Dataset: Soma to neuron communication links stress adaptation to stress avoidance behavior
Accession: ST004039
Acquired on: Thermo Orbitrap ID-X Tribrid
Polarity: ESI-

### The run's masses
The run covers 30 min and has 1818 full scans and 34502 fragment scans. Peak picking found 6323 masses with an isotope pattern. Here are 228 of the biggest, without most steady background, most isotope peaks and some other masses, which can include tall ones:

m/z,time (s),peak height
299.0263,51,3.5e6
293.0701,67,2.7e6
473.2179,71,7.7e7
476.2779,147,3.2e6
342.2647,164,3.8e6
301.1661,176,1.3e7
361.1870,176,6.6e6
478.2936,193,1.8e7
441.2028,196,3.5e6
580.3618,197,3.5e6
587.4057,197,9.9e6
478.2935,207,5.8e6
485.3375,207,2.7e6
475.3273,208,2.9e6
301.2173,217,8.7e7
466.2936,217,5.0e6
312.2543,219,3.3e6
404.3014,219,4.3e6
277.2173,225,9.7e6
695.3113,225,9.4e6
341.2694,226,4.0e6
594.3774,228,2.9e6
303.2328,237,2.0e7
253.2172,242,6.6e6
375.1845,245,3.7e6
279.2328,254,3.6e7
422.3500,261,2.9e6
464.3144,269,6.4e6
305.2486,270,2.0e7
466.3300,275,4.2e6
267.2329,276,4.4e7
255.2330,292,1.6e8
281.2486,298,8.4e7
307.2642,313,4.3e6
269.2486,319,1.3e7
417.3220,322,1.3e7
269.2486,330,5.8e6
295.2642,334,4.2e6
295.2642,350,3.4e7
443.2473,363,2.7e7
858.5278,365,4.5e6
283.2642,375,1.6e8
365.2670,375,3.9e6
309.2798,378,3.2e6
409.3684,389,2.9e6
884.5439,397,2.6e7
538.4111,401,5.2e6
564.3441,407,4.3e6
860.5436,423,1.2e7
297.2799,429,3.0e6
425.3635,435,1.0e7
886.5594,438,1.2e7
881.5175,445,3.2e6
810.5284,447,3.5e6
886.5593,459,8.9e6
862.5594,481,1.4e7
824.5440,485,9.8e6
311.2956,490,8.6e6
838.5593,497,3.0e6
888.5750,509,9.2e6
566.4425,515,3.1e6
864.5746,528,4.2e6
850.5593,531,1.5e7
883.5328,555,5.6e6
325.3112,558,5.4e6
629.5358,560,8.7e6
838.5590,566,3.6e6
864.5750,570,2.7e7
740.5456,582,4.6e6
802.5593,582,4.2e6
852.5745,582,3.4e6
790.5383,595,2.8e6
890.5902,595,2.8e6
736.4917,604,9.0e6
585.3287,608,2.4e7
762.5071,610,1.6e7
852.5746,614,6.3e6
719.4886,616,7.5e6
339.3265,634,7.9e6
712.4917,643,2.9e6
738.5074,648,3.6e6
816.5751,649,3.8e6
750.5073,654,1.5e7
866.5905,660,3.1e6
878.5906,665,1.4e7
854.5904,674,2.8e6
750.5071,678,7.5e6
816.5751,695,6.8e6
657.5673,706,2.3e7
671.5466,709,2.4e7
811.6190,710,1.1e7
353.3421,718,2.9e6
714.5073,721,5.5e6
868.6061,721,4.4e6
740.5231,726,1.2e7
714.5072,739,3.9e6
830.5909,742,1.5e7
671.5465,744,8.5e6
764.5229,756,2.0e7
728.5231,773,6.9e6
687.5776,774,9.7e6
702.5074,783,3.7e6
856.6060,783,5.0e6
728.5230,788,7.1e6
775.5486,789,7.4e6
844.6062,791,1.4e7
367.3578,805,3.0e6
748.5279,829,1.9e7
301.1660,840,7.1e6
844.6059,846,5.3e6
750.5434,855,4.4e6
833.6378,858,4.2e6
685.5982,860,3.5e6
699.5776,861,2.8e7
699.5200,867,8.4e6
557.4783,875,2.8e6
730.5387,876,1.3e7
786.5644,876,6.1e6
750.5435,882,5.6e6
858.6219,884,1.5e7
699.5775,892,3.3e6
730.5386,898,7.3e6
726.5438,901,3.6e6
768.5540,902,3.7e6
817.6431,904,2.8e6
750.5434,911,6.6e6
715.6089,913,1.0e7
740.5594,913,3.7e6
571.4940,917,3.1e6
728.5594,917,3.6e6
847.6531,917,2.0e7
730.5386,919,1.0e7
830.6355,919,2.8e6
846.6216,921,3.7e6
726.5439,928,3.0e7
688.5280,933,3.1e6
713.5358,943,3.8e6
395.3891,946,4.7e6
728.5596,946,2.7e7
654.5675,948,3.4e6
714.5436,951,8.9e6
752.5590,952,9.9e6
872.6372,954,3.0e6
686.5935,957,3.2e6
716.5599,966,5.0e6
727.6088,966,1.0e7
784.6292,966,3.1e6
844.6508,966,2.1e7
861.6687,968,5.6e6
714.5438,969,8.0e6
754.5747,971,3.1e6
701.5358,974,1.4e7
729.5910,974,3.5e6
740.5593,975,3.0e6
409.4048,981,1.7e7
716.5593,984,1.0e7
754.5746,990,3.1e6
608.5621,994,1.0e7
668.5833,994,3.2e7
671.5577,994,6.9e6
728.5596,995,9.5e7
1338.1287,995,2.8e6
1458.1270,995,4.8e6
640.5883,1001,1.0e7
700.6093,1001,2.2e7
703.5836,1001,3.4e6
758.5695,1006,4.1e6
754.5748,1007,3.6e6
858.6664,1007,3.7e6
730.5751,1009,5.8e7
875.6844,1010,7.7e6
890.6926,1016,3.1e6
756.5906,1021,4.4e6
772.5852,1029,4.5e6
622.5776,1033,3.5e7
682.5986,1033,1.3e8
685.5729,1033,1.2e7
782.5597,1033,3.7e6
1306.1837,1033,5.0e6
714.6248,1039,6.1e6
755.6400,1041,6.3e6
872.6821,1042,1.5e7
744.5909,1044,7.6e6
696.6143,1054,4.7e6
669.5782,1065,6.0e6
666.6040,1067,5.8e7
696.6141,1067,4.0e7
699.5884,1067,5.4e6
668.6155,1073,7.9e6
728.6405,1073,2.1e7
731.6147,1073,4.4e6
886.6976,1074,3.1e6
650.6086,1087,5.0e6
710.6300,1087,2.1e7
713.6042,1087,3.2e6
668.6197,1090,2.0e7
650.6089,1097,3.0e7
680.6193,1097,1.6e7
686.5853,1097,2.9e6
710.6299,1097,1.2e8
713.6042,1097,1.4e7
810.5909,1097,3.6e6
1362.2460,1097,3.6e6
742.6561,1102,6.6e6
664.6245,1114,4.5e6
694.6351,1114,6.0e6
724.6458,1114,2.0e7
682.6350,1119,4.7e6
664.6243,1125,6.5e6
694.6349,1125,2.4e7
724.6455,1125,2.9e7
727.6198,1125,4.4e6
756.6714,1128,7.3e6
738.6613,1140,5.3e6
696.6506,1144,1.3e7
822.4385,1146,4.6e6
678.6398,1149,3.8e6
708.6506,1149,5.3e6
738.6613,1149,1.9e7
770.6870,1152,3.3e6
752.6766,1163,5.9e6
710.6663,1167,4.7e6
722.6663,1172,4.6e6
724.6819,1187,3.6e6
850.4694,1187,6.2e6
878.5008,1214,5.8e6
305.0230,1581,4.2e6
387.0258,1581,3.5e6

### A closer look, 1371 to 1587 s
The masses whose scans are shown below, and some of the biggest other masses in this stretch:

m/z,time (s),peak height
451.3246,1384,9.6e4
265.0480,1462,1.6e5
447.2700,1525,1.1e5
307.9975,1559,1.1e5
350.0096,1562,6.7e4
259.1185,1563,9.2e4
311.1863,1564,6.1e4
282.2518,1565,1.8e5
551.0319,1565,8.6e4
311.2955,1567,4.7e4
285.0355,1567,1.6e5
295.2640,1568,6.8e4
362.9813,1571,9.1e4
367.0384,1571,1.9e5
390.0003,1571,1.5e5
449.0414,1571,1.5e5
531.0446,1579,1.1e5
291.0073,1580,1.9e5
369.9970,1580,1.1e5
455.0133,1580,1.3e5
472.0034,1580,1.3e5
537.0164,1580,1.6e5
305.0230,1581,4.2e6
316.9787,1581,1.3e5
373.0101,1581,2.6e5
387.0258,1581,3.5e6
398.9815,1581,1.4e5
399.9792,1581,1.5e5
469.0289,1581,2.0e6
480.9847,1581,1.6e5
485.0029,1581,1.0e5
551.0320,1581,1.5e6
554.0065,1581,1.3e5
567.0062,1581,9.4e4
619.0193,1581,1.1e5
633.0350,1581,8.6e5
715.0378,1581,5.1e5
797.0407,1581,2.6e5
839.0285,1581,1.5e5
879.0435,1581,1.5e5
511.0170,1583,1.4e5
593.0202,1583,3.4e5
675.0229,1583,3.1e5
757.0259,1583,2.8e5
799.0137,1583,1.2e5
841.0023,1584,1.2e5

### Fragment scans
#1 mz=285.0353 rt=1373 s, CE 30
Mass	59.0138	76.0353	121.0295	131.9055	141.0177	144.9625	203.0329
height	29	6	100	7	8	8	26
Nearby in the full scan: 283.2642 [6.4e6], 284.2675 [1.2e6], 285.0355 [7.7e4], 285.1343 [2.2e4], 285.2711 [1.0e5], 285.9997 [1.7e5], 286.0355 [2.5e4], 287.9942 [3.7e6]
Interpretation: Ranked ion formulas (unconfirmed): C13H14ClO3S- 0.08. The spectrum may be mixed.

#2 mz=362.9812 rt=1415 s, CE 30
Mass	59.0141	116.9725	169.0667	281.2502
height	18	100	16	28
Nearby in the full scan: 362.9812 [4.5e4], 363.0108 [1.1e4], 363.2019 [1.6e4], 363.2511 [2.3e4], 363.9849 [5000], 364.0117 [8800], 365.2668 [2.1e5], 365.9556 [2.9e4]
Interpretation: Reads as salt cluster ion (C8H12O8ClNa4-). Estimated probability 0.89. The spectrum may be mixed.

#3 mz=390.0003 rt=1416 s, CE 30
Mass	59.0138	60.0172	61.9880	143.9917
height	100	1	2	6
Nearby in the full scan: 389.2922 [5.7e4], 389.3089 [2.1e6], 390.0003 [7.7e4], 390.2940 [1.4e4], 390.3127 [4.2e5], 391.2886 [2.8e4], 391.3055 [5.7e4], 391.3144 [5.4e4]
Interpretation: Reads as salt cluster ion (C8H12NO11Na4-). Estimated probability 0.97. The spectrum may be mixed.

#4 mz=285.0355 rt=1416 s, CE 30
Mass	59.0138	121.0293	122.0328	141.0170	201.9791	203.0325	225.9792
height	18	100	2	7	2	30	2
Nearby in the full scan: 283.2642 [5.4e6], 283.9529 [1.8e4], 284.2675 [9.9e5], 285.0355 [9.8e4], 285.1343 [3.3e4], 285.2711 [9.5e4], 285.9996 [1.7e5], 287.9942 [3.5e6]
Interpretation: Ranked ion formulas (unconfirmed): C10H9N2O8- 0.14. The spectrum may be mixed.

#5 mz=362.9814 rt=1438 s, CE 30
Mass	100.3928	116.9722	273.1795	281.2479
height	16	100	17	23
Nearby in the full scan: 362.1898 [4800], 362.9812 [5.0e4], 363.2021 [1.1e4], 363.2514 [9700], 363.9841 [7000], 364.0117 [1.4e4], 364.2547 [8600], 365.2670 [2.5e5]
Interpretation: Reads as salt cluster ion (C8H12O8ClNa4-). This scan alone may not settle the call. Estimated probability 0.87.

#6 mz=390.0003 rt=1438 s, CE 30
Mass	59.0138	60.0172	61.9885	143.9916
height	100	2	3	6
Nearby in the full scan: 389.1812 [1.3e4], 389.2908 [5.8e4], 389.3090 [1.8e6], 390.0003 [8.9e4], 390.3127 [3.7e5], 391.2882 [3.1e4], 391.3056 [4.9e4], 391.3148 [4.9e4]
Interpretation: Reads as salt cluster ion (C8H12NO11Na4-). Estimated probability 0.97. The spectrum may be mixed.

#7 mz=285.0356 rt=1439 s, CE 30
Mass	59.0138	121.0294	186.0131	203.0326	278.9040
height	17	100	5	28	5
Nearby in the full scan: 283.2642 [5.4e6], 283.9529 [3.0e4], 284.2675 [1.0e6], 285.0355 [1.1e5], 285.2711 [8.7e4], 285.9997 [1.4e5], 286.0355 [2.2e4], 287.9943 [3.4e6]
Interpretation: Ranked ion formulas (unconfirmed): C10H9N2O8- 0.11. The spectrum may be mixed.

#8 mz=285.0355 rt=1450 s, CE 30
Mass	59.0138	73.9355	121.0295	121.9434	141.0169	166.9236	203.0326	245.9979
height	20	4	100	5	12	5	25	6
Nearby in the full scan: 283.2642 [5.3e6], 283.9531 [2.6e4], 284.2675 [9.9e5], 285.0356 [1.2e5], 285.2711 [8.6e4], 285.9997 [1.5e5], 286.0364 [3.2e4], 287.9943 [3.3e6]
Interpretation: Ranked ion formulas (unconfirmed): C10H9N2O8- 0.22. The spectrum may be mixed.

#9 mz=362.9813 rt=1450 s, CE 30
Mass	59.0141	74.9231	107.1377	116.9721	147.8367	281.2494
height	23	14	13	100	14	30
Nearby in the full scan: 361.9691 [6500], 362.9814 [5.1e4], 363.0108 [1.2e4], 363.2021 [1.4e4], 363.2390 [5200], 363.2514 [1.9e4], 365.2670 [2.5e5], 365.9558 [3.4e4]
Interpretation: Reads as salt cluster ion (C8H12O8ClNa4-). Estimated probability 0.89.

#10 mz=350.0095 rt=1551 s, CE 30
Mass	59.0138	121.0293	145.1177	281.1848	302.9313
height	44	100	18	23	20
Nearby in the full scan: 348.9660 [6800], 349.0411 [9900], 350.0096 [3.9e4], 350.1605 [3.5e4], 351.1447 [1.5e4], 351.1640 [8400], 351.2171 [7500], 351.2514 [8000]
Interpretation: Not annotated.

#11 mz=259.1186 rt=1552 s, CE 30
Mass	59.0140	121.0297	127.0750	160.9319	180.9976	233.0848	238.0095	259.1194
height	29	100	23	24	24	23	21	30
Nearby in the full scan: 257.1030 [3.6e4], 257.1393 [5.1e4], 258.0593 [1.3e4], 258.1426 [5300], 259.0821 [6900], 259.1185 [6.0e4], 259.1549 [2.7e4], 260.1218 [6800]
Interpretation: Tentative composition C12H19O6-. This scan alone may not settle the call. Estimated probability 0.88.
Ranked candidates for C12H20O6 [M-H]-:
- ditert-butyl (E)-but-2-enediperoxoate, CC(C)(C)OOC(=O)C=CC(=O)OOC(C)(C)C 0.21
- other 0.79
Peak formulas, by exact mass:
- 59.0140 C2H3O2-
- 121.0297 C7H5O2-
- 259.1194 C12H19O6- precursor

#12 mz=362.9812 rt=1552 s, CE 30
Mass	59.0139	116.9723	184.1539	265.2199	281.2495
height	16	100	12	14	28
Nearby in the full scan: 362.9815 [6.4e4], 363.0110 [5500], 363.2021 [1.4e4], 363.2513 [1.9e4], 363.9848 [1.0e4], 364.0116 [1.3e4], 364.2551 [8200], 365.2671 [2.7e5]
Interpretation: Reads as salt cluster ion (C8H12O8ClNa4-). Estimated probability 0.89.

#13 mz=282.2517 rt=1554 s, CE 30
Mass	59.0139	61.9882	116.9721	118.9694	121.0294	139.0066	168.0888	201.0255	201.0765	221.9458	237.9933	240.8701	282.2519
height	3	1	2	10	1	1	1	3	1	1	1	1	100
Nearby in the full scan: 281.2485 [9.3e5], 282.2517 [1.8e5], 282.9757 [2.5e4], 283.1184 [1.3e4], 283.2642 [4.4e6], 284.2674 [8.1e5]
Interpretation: Tentative composition C18H33O2-. What was isolated is the M+1 isotope of that ion.

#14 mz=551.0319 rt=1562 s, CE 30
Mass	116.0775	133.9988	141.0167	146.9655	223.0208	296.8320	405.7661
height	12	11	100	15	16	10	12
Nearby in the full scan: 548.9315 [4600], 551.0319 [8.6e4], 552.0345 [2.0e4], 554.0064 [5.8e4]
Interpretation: Reads as salt cluster ion (C14H21O14Na6-). This scan alone may not settle the call. Estimated probability 0.74.

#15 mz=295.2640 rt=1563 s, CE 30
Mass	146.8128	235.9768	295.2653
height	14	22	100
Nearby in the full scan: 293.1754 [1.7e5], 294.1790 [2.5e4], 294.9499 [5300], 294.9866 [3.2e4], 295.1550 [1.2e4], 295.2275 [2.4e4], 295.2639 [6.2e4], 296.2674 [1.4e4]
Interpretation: Tentative composition C19H35O2-. This scan alone may not settle the call. The spectrum may be mixed.

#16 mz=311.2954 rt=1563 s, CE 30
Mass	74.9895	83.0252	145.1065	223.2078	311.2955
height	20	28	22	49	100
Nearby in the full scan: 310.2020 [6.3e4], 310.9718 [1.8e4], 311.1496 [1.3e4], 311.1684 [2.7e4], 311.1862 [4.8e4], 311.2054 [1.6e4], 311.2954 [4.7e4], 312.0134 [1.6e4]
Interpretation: Tentative composition C20H39O2-. The spectrum may be mixed.

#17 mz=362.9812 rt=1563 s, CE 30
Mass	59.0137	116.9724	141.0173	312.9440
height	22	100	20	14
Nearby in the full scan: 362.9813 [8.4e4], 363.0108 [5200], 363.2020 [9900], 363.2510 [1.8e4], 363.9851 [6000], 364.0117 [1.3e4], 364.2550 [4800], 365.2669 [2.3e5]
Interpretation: Reads as salt cluster ion (C8H12O8ClNa4-). Estimated probability 0.97.

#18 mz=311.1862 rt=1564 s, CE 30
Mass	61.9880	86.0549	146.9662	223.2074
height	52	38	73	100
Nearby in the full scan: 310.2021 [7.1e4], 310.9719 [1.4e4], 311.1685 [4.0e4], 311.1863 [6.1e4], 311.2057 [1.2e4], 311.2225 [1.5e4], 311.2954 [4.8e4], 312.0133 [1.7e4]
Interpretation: Tentative composition C17H27O5-. This scan alone may not settle the call. The spectrum may be mixed.

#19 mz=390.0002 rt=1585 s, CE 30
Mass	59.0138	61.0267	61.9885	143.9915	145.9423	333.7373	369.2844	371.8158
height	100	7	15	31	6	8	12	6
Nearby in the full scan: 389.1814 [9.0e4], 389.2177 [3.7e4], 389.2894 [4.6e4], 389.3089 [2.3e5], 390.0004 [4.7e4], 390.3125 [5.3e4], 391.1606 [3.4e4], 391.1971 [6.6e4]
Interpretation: Reads as salt cluster ion (C8H12NO11Na4-). Estimated probability 0.97. The spectrum may be mixed.

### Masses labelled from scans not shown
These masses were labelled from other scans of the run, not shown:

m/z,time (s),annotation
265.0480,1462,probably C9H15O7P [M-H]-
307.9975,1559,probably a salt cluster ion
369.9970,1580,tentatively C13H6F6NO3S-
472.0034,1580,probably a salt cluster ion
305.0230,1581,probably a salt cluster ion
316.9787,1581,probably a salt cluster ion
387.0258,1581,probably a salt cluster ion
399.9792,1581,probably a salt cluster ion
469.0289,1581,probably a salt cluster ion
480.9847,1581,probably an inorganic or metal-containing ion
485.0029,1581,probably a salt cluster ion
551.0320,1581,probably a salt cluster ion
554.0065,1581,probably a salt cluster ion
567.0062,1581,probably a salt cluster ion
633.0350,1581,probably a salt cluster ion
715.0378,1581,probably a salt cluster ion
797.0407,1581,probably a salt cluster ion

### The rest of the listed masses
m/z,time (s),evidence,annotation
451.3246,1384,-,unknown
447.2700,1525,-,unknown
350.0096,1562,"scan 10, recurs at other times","unknown (perhaps background, or a peak's tail)"
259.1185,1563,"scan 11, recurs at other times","tentatively C12H19O6- (perhaps background, or a peak's tail)"
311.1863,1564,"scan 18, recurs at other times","tentatively C17H27O5- (the spectrum may be mixed) (perhaps background, or a peak's tail)"
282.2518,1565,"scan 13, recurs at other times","perhaps an isotope peak of C18H33O2- (perhaps background, or a peak's tail)"
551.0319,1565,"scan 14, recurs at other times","probably a salt cluster ion (perhaps background, or a peak's tail)"
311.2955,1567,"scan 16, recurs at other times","tentatively C20H39O2- (the spectrum may be mixed) (perhaps background, or a peak's tail)"
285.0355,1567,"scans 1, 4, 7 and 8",unknown
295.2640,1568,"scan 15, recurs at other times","tentatively C19H35O2- (the spectrum may be mixed) (perhaps background, or a peak's tail)"
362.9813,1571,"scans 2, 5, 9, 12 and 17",probably a salt cluster ion
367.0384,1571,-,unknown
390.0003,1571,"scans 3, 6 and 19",probably a salt cluster ion
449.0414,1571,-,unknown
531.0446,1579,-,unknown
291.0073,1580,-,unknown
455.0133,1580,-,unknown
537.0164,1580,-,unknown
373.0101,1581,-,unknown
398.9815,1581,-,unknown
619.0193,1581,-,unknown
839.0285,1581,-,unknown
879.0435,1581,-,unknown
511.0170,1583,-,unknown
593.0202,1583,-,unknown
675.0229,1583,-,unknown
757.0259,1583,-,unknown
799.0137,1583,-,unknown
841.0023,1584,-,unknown